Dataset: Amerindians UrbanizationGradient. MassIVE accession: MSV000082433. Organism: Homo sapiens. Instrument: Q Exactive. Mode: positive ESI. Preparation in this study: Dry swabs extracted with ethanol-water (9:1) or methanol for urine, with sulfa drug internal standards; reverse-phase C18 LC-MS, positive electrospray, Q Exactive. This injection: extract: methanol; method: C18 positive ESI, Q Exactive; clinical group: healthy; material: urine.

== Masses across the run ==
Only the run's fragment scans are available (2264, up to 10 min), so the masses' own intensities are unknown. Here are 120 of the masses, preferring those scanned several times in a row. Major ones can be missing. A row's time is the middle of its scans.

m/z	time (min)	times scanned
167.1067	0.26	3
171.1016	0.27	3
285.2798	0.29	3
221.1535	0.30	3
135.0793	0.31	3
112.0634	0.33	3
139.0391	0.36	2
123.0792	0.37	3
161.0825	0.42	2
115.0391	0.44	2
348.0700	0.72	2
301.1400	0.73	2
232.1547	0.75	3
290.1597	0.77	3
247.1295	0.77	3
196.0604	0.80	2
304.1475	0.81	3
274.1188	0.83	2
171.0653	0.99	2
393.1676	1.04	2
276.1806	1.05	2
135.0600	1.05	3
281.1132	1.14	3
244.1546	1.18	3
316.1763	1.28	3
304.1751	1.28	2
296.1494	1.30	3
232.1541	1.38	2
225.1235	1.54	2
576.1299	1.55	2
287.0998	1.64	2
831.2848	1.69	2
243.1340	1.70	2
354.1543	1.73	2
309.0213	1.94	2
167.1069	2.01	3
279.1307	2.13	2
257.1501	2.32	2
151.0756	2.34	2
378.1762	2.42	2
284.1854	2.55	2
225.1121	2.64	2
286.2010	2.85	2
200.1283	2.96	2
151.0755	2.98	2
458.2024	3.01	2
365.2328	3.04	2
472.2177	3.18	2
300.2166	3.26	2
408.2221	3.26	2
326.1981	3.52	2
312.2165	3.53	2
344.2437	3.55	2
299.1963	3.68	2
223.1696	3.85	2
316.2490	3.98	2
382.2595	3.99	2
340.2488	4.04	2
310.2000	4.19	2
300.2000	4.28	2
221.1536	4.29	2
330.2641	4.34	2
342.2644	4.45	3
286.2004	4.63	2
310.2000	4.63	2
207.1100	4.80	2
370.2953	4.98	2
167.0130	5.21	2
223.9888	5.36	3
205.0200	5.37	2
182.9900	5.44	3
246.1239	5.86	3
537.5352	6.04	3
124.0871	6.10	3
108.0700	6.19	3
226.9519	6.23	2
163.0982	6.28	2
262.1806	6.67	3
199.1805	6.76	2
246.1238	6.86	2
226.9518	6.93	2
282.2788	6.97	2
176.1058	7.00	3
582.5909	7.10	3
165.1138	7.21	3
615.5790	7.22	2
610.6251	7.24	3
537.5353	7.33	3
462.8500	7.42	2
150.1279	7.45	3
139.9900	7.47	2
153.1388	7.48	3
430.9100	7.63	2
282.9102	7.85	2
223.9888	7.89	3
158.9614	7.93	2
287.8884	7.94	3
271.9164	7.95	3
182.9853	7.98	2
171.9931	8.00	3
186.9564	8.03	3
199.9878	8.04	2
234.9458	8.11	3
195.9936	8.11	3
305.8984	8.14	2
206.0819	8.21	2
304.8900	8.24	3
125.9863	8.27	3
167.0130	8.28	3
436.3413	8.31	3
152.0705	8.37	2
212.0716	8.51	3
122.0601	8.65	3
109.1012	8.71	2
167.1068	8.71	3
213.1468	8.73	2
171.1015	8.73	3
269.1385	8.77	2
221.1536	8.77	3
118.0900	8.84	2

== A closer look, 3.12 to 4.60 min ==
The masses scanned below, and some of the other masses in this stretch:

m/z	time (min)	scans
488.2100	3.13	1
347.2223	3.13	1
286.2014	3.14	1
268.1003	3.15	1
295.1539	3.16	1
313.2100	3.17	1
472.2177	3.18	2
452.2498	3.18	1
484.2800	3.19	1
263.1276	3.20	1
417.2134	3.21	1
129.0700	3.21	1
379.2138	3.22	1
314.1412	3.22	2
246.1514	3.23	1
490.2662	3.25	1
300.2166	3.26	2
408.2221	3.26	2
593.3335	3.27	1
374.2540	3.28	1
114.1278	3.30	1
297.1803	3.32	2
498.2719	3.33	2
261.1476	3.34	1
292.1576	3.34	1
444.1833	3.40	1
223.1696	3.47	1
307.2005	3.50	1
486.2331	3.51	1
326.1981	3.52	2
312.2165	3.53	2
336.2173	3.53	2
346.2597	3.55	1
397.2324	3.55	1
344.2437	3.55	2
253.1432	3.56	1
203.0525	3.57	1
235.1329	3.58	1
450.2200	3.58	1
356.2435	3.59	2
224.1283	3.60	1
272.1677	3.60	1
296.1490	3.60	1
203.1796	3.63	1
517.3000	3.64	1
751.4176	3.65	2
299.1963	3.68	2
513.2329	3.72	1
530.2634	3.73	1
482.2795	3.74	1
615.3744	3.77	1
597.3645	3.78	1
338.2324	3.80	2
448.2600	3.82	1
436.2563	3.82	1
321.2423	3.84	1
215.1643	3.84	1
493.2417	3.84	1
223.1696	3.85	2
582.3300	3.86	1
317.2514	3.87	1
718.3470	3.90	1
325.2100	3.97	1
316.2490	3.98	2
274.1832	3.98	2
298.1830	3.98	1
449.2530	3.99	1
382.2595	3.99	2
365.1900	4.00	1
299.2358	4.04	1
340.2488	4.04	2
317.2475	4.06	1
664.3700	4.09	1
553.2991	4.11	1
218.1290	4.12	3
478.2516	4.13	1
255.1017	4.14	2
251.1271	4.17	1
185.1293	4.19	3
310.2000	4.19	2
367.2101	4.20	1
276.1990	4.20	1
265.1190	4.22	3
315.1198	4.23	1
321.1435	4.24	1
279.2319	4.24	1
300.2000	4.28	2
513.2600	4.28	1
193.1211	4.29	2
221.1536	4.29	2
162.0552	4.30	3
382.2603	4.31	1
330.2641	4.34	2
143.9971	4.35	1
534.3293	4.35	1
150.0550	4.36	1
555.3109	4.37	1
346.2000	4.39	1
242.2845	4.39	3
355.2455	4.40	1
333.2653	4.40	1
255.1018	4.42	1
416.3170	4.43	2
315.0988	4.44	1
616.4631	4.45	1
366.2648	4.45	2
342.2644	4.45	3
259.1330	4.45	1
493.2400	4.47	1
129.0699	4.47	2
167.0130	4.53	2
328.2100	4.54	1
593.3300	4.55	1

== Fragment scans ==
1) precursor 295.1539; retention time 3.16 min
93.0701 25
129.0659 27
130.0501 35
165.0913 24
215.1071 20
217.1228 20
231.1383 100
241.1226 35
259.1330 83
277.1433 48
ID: C16H23O5+; most likely C16H22O5 as [M+H]+. No structure assigned.
Possible structures for C16H22O5 [M+H]+ (probability):
- Tocopheronic acid, CC1=C(C)C(=O)C(CCC(C)(O)CCC(=O)O)=C(C)C1=O 0.48
- other 0.52
Peaks:
- 93.0701 C7H9+
- 165.0913 C10H13O2+
- 215.1071 C14H15O2+
- 217.1228 C14H17O2+ (loss of C2H6O3)
- 231.1383 C15H19O2+ (loss of CH2O2 + H2O)
- 241.1226 C16H17O2+ (loss of 3 H2O)
- 259.1330 C16H19O3+ (loss of 2 H2O)
- 277.1433 C16H21O4+ (loss of H2O)

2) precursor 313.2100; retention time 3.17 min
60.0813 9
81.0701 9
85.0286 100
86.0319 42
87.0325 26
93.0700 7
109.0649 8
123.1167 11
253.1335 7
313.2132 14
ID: Small ions: 93.0700 C7H9+, 85.0286 C4H5O2+, 81.0701 C6H9+, 60.0813 C3H10N+.

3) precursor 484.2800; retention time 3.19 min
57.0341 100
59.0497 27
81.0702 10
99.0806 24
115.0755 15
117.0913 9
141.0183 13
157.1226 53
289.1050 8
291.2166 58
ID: Candidate ion formulas, none certain: C27H38N3O5+ 0.12. Small ions: 117.0913 C6H13O2+, 81.0702 C6H9+, 59.0497 C3H7O+, 57.0341 C3H5O+.

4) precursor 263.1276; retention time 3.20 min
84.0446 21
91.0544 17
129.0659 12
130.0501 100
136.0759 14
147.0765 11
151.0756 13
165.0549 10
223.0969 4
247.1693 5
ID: Tentative composition C15H19O4+. A better scan would help confirm this. Much of the strong signal is not assigned to this ion.

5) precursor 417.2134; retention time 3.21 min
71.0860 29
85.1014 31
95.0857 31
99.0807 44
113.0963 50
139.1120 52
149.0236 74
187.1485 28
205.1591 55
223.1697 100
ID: C20H33O9+; most likely C20H32O9 as [M+H]+. No structure assigned.
Peaks:
- 71.0860 C5H11+
- 85.1014 C6H13+
- 95.0857 C7H11+
- 99.0807 C6H11O+
- 113.0963 C7H13O+
- 139.1120 C9H15O+
- 149.0236 C8H5O3+
- 187.1485 C14H19+
- 205.1591 C14H21O+
- 223.1697 C14H23O2+

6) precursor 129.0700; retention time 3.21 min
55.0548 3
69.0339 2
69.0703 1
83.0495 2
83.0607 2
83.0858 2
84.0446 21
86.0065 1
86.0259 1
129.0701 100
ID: Tentative composition C10H9+.

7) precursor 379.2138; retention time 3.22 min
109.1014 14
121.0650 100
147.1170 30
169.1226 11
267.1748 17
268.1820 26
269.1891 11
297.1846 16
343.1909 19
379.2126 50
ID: C21H31O6+; most likely C21H30O6 as [M+H]+. No structure assigned. Class: Steroids and steroid derivatives.
Possible structures for C21H30O6 [M+H]+ (probability):
- CC12CCC(=O)C=C1CCC1C2C(O)CC2(C)C1CCC2(O)C(=O)C(O)O 0.23
- CC12CCC(=O)C=C1CCC1C2C(O)CC23COC(O)(CO)C2(O)CCC13 0.08
- 18-hydroxycortisol, CC12CCC(=O)C=C1CCC1C2C(O)CC2(CO)C1CCC2(O)C(=O)CO 0.05
- CC12CCC(=O)C=C1CCC1C2C(O)(O)CC2(C)C1CCC2(O)C(=O)CO 0.04
- CC12CCC(=O)C=C1CCC1C2C(O)CC2(C)C(O)(C(=O)CO)CCC12O 0.03
- other 0.57
Peaks:
- 109.1014 C8H13+
- 121.0650 C8H9O+
- 147.1170 C11H15+
- 169.1226 C10H17O2+
- 267.1748 C19H23O+
- 268.1820 C19H24O+•
- 269.1891 C19H25O+
- 297.1846 C20H25O2+
- 343.1909 C21H27O4+ (loss of 2 H2O)
- 379.2126 precursor

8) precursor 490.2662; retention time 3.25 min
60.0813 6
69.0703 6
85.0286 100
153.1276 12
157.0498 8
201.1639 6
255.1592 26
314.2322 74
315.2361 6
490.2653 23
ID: Ion formula C23H40NO10+; adduct and structure open. Class: Fatty Acyls.
Peaks:
- 60.0813 C3H10N+
- 69.0703 C5H9+
- 85.0286 C4H5O2+
- 153.1276 C10H17O+
- 157.0498 C7H9O4+
- 201.1639 C15H21+
- 255.1592 C14H23O4+
- 314.2322 C17H32NO4+
- 490.2653 precursor

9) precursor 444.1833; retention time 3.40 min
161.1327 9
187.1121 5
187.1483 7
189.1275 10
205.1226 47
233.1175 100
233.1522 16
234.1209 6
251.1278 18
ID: Tentative composition C18H31NNaO10+. Another ion of the same compound would help confirm this.
Peaks:
- 161.1327 C12H17+
- 187.1121 C13H15O+
- 187.1483 C14H19+
- 189.1275 C13H17O+
- 205.1226 C13H17O2+
- 233.1175 C14H17O3+
- 233.1522 C13H22NaO2+
- 251.1278 C14H19O4+

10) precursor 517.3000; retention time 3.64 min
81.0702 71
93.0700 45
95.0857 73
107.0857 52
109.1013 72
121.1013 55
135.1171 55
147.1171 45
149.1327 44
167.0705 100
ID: Candidate ion formulas, none certain: C26H45O10+ 0.47. Small ions: 149.1327 C11H17+, 147.1171 C11H15+, 135.1171 C10H15+, 121.1013 C9H13+, 109.1013 C8H13+, 107.0857 C8H11+, 95.0857 C7H11+, 93.0700 C7H9+, 81.0702 C6H9+.

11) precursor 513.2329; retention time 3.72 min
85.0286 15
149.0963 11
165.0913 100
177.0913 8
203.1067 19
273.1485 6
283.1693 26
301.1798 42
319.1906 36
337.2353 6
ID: C25H37O11+; most likely C25H36O11 as [M+H]+. No structure assigned.
Peaks:
- 85.0286 C4H5O2+
- 149.0963 C10H13O+
- 165.0913 C10H13O2+
- 177.0913 C11H13O2+
- 203.1067 C13H15O2+
- 273.1485 C17H21O3+
- 283.1693 C19H23O2+
- 301.1798 C19H25O3+
- 319.1906 C19H27O4+

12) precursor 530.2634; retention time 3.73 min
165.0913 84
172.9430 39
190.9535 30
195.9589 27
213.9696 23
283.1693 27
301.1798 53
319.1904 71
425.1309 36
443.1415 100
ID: Tentative composition C25H40NO11+. A better scan would help confirm this.

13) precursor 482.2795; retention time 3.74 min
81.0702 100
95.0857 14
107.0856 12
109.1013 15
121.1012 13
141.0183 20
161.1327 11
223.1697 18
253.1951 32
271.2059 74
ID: Candidate ion formulas, none certain: C22H44NO8S+ 0.11. Small ions: 161.1327 C12H17+, 121.1012 C9H13+, 109.1013 C8H13+, 107.0856 C8H11+, 95.0857 C7H11+, 81.0702 C6H9+.

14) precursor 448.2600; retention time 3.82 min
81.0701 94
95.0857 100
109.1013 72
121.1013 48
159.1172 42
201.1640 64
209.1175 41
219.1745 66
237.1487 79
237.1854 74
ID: Candidate ion formulas, none certain: C27H34N3O3+ 0.39. Small ions: 159.1172 C12H15+, 121.1013 C9H13+, 109.1013 C8H13+, 95.0857 C7H11+, 81.0701 C6H9+.

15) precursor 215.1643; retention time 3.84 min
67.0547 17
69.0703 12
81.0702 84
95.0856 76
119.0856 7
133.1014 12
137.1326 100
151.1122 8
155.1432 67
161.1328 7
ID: C12H23O3+; most likely C12H22O3 as [M+H]+. No structure assigned.
Peaks:
- 67.0547 C5H7+
- 69.0703 C5H9+
- 81.0702 C6H9+
- 95.0856 C7H11+
- 119.0856 C9H11+
- 133.1014 C10H13+
- 137.1326 C10H17+ (loss of C2H6O3)
- 151.1122 C10H15O+
- 155.1432 C10H19O+ (loss of C2H4O2)
- 161.1328 C12H17+ (loss of 3 H2O)

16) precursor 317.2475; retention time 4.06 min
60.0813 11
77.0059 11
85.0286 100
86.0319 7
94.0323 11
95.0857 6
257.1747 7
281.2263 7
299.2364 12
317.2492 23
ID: Tentative composition C21H33O2+.
Peaks:
- 85.0286 C4H5O2+
- 95.0857 C7H11+
- 281.2263 C21H29+ (loss of 2 H2O)
- 299.2364 C21H31O+ (loss of H2O)
- 317.2492 precursor

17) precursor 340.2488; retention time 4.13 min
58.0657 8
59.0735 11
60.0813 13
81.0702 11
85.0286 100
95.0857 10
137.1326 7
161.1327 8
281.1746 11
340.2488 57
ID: acylcarnitine; CAR 12:2; C19H33NO4; [M+H]+. Double-bond position and branching are not determined.
Peaks:
- 58.0657 C3H8N+
- 60.0813 C3H10N+
- 81.0702 C6H9+
- 85.0286 C4H5O2+
- 95.0857 C7H11+
- 137.1326 C10H17+
- 161.1327 C12H17+
- 281.1746 C16H25O4+ (loss of C3H9N)
- 340.2488 precursor

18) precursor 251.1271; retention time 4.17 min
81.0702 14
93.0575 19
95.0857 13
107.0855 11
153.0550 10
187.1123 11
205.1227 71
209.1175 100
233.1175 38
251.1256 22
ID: C14H19O4+; most likely C14H18O4 as [M+H]+. No structure assigned.
Possible structures for C14H18O4 [M+H]+ (probability):
- CC1=C(C)C2(C)OC1(C)C1(C)C(=O)OC(=O)C21C 0.06
- orobanchol ABC-rings, CC1(C)CCCC2=C1C1OC(=O)C(=CO)C1C2O 0.04
- other 0.90
Peaks:
- 81.0702 C6H9+
- 95.0857 C7H11+
- 107.0855 C8H11+
- 153.0550 C8H9O3+ (loss of C6H10O)
- 187.1123 C13H15O+ (loss of CH2O2 + H2O)
- 205.1227 C13H17O2+ (loss of CH2O2)
- 209.1175 C12H17O3+ (loss of C2H2O)
- 233.1175 C14H17O3+ (loss of H2O)
- 251.1256 precursor

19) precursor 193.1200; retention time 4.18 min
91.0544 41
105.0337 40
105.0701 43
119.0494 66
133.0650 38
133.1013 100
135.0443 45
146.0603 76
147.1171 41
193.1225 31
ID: Ion formula C12H17O2+; adduct and structure open.
Peaks:
- 91.0544 C7H7+
- 105.0337 C7H5O+ (loss of C5H12O)
- 105.0701 C8H9+ (loss of C4H8O2)
- 119.0494 C8H7O+ (loss of C4H10O)
- 133.0650 C9H9O+ (loss of C3H8O)
- 133.1013 C10H13+ (loss of C2H4O2)
- 135.0443 C8H7O2+ (loss of C4H10)
- 147.1171 C11H15+ (loss of CH2O2)
- 193.1225 precursor

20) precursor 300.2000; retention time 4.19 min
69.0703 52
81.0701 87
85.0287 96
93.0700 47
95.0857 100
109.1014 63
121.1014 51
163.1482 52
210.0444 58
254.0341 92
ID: Tentative composition C16H30NO2S+.
Peaks:
- 69.0703 C5H9+
- 81.0701 C6H9+
- 85.0287 C4H5O2+
- 93.0700 C7H9+
- 95.0857 C7H11+
- 109.1014 C8H13+
- 121.1014 C9H13+
- 163.1482 C12H19+

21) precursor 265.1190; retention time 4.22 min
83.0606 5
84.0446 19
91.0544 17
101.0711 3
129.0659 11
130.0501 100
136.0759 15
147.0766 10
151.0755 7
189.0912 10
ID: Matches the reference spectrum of Phenylacetylglutamine. Formula C13H16N2O4, ion [M+H]+, structure NC(=O)CCC(NC(=O)Cc1ccccc1)C(=O)O. Class: Carboxylic acids and derivatives.
Peaks:
- 83.0606 C4H7N2+
- 84.0446 C4H6NO+
- 91.0544 C7H7+ benzyl/tropylium
- 101.0711 C4H9N2O+
- 129.0659 C5H9N2O2+
- 130.0501 C5H8NO3+ (*C(CCC(N)=O)C(=O)O)
- 136.0759 C8H10NO+ (*NC(=O)Cc1ccccc1)
- 147.0766 C5H11N2O3+ (*NC(CCC(N)=O)C(=O)O)

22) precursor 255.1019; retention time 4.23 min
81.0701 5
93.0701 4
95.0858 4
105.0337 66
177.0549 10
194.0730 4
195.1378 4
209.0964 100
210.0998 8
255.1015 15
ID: Formula C16H14O3, ion [M+H]+. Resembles Ketoprofen (CC(C(=O)O)c1cccc(C(=O)c2ccccc2)c1) but not peak for peak; possibly an isomer.
Peaks:
- 105.0337 C7H5O+
- 177.0549 C10H9O3+ (loss of C6H6)
- 209.0964 C15H13O+ (loss of CH2O2)
- 255.1015 precursor

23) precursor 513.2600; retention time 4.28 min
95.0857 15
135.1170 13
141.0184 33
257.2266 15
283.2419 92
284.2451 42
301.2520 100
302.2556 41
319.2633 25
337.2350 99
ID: Candidate ion formulas, none certain: C28H37N2O7+ 0.25. Small ions: 135.1170 C10H15+, 95.0857 C7H11+.

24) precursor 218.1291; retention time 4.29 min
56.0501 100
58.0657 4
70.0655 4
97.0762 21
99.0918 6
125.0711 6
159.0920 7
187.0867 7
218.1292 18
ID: C12H15N3O, seen as [M+H]+. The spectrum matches Noramidopyrine, Cn1c(C)c(NC)c(=O)n1-c1ccccc1 (MSI level 2).
Peaks:
- 56.0501 C3H6N+
- 58.0657 C3H8N+
- 70.0655 C4H8N+
- 97.0762 C5H9N2+
- 159.0920 C10H11N2+ (loss of C2H5NO)
- 218.1292 precursor

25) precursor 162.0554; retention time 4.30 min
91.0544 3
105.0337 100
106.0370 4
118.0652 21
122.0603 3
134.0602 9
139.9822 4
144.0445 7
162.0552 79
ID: Ion formula C9H8NO2+; adduct and structure open.
Peaks:
- 105.0337 C7H5O+ (loss of C2H3NO)
- 118.0652 C8H8N+ (loss of CO2)
- 134.0602 C8H8NO+ (loss of CO)
- 144.0445 C9H6NO+ (loss of H2O)
- 162.0552 precursor

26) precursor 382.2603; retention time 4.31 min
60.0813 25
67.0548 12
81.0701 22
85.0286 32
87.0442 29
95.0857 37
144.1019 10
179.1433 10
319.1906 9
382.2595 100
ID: acylcarnitine; CAR 14:3;O; C21H35NO5; [M+H]+. The places of the oxygens and of any double bond are not determined.
Peaks:
- 60.0813 C3H10N+
- 67.0548 C5H7+
- 81.0701 C6H9+
- 85.0286 C4H5O2+
- 87.0442 C4H7O2+
- 95.0857 C7H11+
- 144.1019 C7H14NO2+
- 179.1433 C12H19O+
- 319.1906 C19H27O4+
- 382.2595 precursor

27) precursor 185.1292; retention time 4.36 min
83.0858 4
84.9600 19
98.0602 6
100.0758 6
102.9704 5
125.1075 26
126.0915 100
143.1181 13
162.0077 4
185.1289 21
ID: C9H17N2O2+; most likely C9H16N2O2 as [M+H]+. No structure assigned.
Possible structures for C9H16N2O2 [M+H]+ (probability):
- N-[3-(2-oxopyrrolidin-1-yl)propyl]acetamide, CC(=O)NCCCN1CCCC1=O 0.35
- other 0.65
Peaks:
- 83.0858 C6H11+
- 98.0602 C5H8NO+ (loss of C4H9NO)
- 100.0758 C5H10NO+ (loss of C4H7NO)
- 125.1075 C7H13N2+ (loss of C2H4O2)
- 126.0915 C7H12NO+ (loss of C2H5NO)
- 143.1181 C7H15N2O+ (loss of C2H2O)
- 185.1289 precursor

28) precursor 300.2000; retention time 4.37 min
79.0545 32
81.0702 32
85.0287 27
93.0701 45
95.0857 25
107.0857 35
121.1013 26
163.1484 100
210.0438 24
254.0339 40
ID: Ion formula C16H30NO2S+; adduct and structure open.
Peaks:
- 79.0545 C6H7+
- 81.0702 C6H9+
- 85.0287 C4H5O2+
- 93.0701 C7H9+
- 95.0857 C7H11+
- 107.0857 C8H11+
- 121.1013 C9H13+
- 163.1484 C12H19+

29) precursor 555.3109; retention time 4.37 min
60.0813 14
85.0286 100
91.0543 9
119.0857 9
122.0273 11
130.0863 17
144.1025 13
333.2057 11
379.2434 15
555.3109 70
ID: Candidate ion formulas, none certain: C28H47N2O7S+ 0.15. Small ions: 144.1025 C7H14NO2+, 119.0857 C9H11+, 91.0543 C7H7+, 85.0286 C4H5O2+, 60.0813 C3H10N+.

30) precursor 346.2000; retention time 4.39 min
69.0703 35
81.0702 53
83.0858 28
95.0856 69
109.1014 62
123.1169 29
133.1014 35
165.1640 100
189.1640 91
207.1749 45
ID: Candidate ion formulas, none certain: C20H28NO4+ 0.55. Under C20H28NO4+: peaks explained: 207.1749 C14H23O+, 189.1640 C14H21+, 165.1640 C12H21+, 133.1014 C10H13+, 123.1169 C9H15+, 109.1014 C8H13+, 95.0856 C7H11+, 83.0858 C6H11+, 81.0702 C6H9+, 69.0703 C5H9+.

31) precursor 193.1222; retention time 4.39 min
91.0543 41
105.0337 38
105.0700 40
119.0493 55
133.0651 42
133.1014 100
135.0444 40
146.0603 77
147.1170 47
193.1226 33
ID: Ion formula C12H17O2+; adduct and structure open.
Peaks:
- 91.0543 C7H7+
- 105.0337 C7H5O+ (loss of C5H12O)
- 105.0700 C8H9+ (loss of C4H8O2)
- 119.0493 C8H7O+ (loss of C4H10O)
- 133.0651 C9H9O+ (loss of C3H8O)
- 133.1014 C10H13+ (loss of C2H4O2)
- 135.0444 C8H7O2+ (loss of C4H10)
- 147.1170 C11H15+ (loss of CH2O2)
- 193.1226 precursor

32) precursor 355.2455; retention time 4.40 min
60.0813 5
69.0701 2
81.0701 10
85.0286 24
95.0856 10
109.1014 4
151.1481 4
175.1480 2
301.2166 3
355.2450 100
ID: Small ions: 151.1481 C11H19+, 109.1014 C8H13+, 95.0856 C7H11+, 85.0286 C4H5O2+, 81.0701 C6H9+, 69.0701 C5H9+, 60.0813 C3H10N+.

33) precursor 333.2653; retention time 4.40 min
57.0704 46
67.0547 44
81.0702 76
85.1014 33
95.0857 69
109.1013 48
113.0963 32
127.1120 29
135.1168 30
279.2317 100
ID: Tentative composition C18H37O5+. Another ion of the same compound would help confirm this.
Peaks:
- 57.0704 C4H9+
- 67.0547 C5H7+
- 81.0702 C6H9+
- 85.1014 C6H13+
- 95.0857 C7H11+
- 109.1013 C8H13+
- 113.0963 C7H13O+
- 127.1120 C8H15O+
- 135.1168 C10H15+
- 279.2317 C18H31O2+ (loss of 3 H2O)

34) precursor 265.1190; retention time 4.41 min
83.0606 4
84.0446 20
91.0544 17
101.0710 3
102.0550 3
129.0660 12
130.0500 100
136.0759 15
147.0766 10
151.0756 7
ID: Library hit: Phenylacetylglutamine; C13H16N2O4; [M+H]+; NC(=O)CCC(NC(=O)Cc1ccccc1)C(=O)O. Isomers are not excluded. Belongs to Organic acids and derivatives / Carboxylic acids and derivatives.
Peaks:
- 83.0606 C4H7N2+
- 84.0446 C4H6NO+
- 91.0544 C7H7+ benzyl/tropylium
- 101.0710 C4H9N2O+
- 102.0550 C4H8NO2+
- 129.0660 C5H9N2O2+
- 130.0500 C5H8NO3+ (*C(CCC(N)=O)C(=O)O)
- 136.0759 C8H10NO+ (*NC(=O)Cc1ccccc1)
- 147.0766 C5H11N2O3+ (*NC(CCC(N)=O)C(=O)O)

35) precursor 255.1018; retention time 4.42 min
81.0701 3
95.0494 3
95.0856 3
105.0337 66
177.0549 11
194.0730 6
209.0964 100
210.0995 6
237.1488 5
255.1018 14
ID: Tentative: Ketoprofen (C16H14O3, [M+H]+), CC(C(=O)O)c1cccc(C(=O)c2ccccc2)c1, or a close isomer. Class: Benzenoids > Benzene and substituted derivatives.
Peaks:
- 105.0337 C7H5O+
- 177.0549 C10H9O3+ (loss of C6H6)
- 209.0964 C15H13O+ (loss of CH2O2)
- 255.1018 precursor

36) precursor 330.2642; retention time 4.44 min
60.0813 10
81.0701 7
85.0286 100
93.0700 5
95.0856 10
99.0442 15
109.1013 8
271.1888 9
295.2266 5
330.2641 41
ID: Level 3: CAR 11:0 | C18H35NO4 | [M+H]+. Branching and the place of the chain on the backbone are not determined.
Peaks:
- 60.0813 C3H10N+
- 81.0701 C6H9+
- 85.0286 C4H5O2+
- 93.0700 C7H9+
- 95.0856 C7H11+
- 99.0442 C5H7O2+
- 109.1013 C8H13+
- 295.2266 C18H31O3+ (loss of H2O + NH3)
- 330.2641 precursor

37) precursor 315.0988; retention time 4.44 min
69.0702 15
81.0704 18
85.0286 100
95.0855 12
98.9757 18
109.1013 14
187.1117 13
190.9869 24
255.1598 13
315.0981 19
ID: Small ions: 109.1013 C8H13+, 95.0855 C7H11+, 85.0286 C4H5O2+, 81.0704 C6H9+, 69.0702 C5H9+.

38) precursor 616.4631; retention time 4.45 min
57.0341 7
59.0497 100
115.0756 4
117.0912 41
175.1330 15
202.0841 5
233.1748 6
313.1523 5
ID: [M+NH4]+ of C30H62O11, probably PPG (10), CC(O)COC(C)COC(C)COC(C)COC(C)COC(C)COC(C)COC(C)COC(C)COC(C)CO. Class: Organooxygen compounds.
Possible structures for C30H62O11 [M+NH4]+ (probability):
- PPG (10), CC(O)COC(C)COC(C)COC(C)COC(C)COC(C)COC(C)COC(C)COC(C)COC(C)CO 0.81
- CC(O)COC(C)COC(C)COC(C)COC(C)COCC(C)OCC(C)OCC(C)OCC(C)OCC(C)O 0.06
- other 0.13
Peaks:
- 57.0341 C3H5O+
- 59.0497 C3H7O+
- 115.0756 C6H11O2+
- 117.0912 C6H13O2+
- 175.1330 C9H19O3+
- 233.1748 C12H25O4+

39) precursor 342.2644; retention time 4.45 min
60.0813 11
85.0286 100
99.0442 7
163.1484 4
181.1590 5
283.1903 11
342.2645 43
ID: CAR 12:1, C19H35NO4, [M+H]+; acylcarnitine by its class-specific fragments. Double-bond position and branching are not determined.
Peaks:
- 60.0813 C3H10N+
- 85.0286 C4H5O2+
- 99.0442 C5H7O2+
- 181.1590 C12H21O+
- 283.1903 C16H27O4+ (loss of C3H9N)
- 342.2645 precursor

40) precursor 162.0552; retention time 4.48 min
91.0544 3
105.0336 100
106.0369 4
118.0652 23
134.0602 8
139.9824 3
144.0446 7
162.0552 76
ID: Ion formula C9H8NO2+; adduct and structure open.
Peaks:
- 105.0336 C7H5O+ (loss of C2H3NO)
- 118.0652 C8H8N+ (loss of CO2)
- 134.0602 C8H8NO+ (loss of CO)
- 144.0446 C9H6NO+ (loss of H2O)
- 162.0552 precursor

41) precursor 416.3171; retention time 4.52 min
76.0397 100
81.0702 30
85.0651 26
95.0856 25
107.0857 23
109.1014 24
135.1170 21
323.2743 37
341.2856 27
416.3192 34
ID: Ion formula C26H42NO3+; adduct and structure open. Class: Steroids and steroid derivatives.
Peaks:
- 76.0397 C2H6NO2+
- 81.0702 C6H9+
- 85.0651 C5H9O+
- 95.0856 C7H11+
- 107.0857 C8H11+
- 109.1014 C8H13+
- 135.1170 C10H15+
- 323.2743 C24H35+ (loss of C2H7NO3)
- 341.2856 C24H37O+ (loss of C2H5NO2)
- 416.3192 precursor

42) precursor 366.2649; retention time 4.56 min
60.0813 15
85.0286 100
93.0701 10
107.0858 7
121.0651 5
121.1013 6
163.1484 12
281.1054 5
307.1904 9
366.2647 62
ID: Fragments are those of a acylcarnitine. Mass fits CAR 14:3, C21H35NO4, as [M+H]+.
Peaks:
- 60.0813 C3H10N+
- 85.0286 C4H5O2+
- 93.0701 C7H9+
- 107.0858 C8H11+
- 121.0651 C8H9O+
- 121.1013 C9H13+
- 163.1484 C12H19+
- 307.1904 C18H27O4+ (loss of C3H9N)
- 366.2647 precursor

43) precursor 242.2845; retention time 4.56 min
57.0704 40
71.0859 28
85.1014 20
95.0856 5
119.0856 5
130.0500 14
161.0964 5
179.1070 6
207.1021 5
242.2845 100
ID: Ion formula C16H36N+; adduct and structure open.
Peaks:
- 57.0704 C4H9+
- 71.0859 C5H11+
- 85.1014 C6H13+
- 242.2845 precursor

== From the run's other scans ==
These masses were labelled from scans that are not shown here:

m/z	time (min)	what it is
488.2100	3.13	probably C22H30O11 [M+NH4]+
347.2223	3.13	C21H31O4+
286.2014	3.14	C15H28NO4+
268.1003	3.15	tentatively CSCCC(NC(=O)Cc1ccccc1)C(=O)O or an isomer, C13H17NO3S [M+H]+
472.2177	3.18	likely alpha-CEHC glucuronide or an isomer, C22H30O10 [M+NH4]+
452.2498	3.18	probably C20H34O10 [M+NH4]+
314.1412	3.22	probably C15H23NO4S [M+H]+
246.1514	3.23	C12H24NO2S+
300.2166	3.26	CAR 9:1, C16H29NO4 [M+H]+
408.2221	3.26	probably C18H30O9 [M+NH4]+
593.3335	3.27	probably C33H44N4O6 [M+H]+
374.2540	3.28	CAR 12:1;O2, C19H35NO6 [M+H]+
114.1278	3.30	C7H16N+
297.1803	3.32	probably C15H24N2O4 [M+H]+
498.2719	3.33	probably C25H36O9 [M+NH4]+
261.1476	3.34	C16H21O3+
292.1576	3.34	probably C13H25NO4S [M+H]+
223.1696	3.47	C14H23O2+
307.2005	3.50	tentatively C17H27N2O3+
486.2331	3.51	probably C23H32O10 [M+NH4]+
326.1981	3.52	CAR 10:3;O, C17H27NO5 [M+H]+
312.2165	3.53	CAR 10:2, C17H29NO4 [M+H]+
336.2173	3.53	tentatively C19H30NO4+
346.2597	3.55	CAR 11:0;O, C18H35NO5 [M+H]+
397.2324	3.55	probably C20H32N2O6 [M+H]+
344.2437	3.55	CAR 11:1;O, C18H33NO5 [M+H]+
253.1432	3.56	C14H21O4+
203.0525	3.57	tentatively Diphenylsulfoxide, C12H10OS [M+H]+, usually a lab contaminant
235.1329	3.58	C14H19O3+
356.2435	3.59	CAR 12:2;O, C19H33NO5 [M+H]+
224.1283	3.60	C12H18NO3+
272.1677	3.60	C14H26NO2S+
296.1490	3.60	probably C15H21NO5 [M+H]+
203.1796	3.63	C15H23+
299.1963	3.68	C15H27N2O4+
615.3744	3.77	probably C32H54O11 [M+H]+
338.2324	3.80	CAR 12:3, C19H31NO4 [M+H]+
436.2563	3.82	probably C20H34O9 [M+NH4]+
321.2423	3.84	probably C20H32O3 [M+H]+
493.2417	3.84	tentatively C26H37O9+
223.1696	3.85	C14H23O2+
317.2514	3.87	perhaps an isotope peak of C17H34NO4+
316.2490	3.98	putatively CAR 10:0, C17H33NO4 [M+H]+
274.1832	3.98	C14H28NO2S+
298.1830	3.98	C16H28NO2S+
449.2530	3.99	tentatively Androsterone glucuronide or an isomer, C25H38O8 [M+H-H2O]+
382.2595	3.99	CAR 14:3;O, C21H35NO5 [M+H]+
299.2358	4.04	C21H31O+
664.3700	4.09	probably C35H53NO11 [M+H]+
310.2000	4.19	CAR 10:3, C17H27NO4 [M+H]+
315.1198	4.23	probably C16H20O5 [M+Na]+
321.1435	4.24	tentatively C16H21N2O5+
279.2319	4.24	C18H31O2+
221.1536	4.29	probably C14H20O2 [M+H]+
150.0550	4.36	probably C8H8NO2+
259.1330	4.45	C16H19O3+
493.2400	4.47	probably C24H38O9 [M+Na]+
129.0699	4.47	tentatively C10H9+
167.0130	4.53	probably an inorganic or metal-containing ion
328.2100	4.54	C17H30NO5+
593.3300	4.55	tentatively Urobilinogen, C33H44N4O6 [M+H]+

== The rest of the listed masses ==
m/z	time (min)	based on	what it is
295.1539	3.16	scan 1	probably C16H22O5 [M+H]+
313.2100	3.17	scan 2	not assigned
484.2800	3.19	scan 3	not assigned
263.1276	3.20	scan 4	tentatively C15H19O4+ (the spectrum may be mixed)
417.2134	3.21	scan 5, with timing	probably [M+H-H2O]+ of the molecule that gives 452.2498 (C20H34O10)
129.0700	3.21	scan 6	tentatively C10H9+
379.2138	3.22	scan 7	probably C21H30O6 [M+H]+
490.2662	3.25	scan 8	C23H40NO10+
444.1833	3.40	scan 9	tentatively C18H31NNaO10+
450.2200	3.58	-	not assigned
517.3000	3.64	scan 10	not assigned
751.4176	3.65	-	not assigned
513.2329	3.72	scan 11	probably C25H36O11 [M+H]+
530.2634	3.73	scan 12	tentatively C25H40NO11+
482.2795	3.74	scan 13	not assigned
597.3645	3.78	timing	probably [M+H-H2O]+ of the molecule that gives 615.3744 (C32H54O11)
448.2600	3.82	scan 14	not assigned
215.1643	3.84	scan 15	probably C12H22O3 [M+H]+
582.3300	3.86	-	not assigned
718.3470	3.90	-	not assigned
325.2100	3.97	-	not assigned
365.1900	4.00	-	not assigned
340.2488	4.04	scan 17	CAR 12:2, C19H33NO4 [M+H]+
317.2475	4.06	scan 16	tentatively C21H33O2+
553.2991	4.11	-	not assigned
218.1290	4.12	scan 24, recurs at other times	putatively Noramidopyrine, C12H15N3O [M+H]+ (perhaps background, or a peak's tail)
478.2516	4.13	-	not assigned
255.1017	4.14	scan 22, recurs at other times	tentatively Ketoprofen or an isomer, C16H14O3 [M+H]+ (perhaps background, or a peak's tail)
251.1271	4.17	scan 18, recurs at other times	probably C14H18O4 [M+H]+ (perhaps background, or a peak's tail)
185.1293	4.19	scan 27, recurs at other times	probably C9H16N2O2 [M+H]+ (perhaps background, or a peak's tail)
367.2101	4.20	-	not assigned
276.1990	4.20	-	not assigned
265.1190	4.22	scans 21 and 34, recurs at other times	putatively Phenylacetylglutamine, C13H16N2O4 [M+H]+ (perhaps background, or a peak's tail)
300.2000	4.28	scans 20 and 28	tentatively C16H30NO2S+
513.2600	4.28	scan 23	not assigned
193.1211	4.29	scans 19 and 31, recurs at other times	C12H17O2+ (perhaps background, or a peak's tail)
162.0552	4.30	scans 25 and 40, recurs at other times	C9H8NO2+ (perhaps background, or a peak's tail)
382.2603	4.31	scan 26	CAR 14:3;O, C21H35NO5 [M+H]+
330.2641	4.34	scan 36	CAR 11:0, C18H35NO4 [M+H]+
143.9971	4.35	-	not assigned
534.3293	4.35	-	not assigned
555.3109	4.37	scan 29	not assigned
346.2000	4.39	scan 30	not assigned
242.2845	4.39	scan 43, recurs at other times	C16H36N+ (perhaps background, or a peak's tail)
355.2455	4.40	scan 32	not assigned
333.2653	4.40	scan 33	tentatively C18H37O5+
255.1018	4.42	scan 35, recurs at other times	tentatively Ketoprofen or an isomer, C16H14O3 [M+H]+ (perhaps background, or a peak's tail)
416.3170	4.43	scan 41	C26H42NO3+
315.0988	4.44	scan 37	not assigned
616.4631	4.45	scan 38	likely PPG (10), C30H62O11 [M+NH4]+, usually a lab contaminant
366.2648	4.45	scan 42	CAR 14:3, C21H35NO4 [M+H]+
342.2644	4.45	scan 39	CAR 12:1, C19H35NO4 [M+H]+

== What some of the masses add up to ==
- At 3.18 min, 2 masses probably come from one molecule, C20H34O10: 452.2498 [M+NH4]+ and 417.2134 [M+H-H2O]+.
- At 3.77 min, 2 masses probably come from one molecule, C32H54O11: 615.3744 [M+H]+ and 597.3645 [M+H-H2O]+.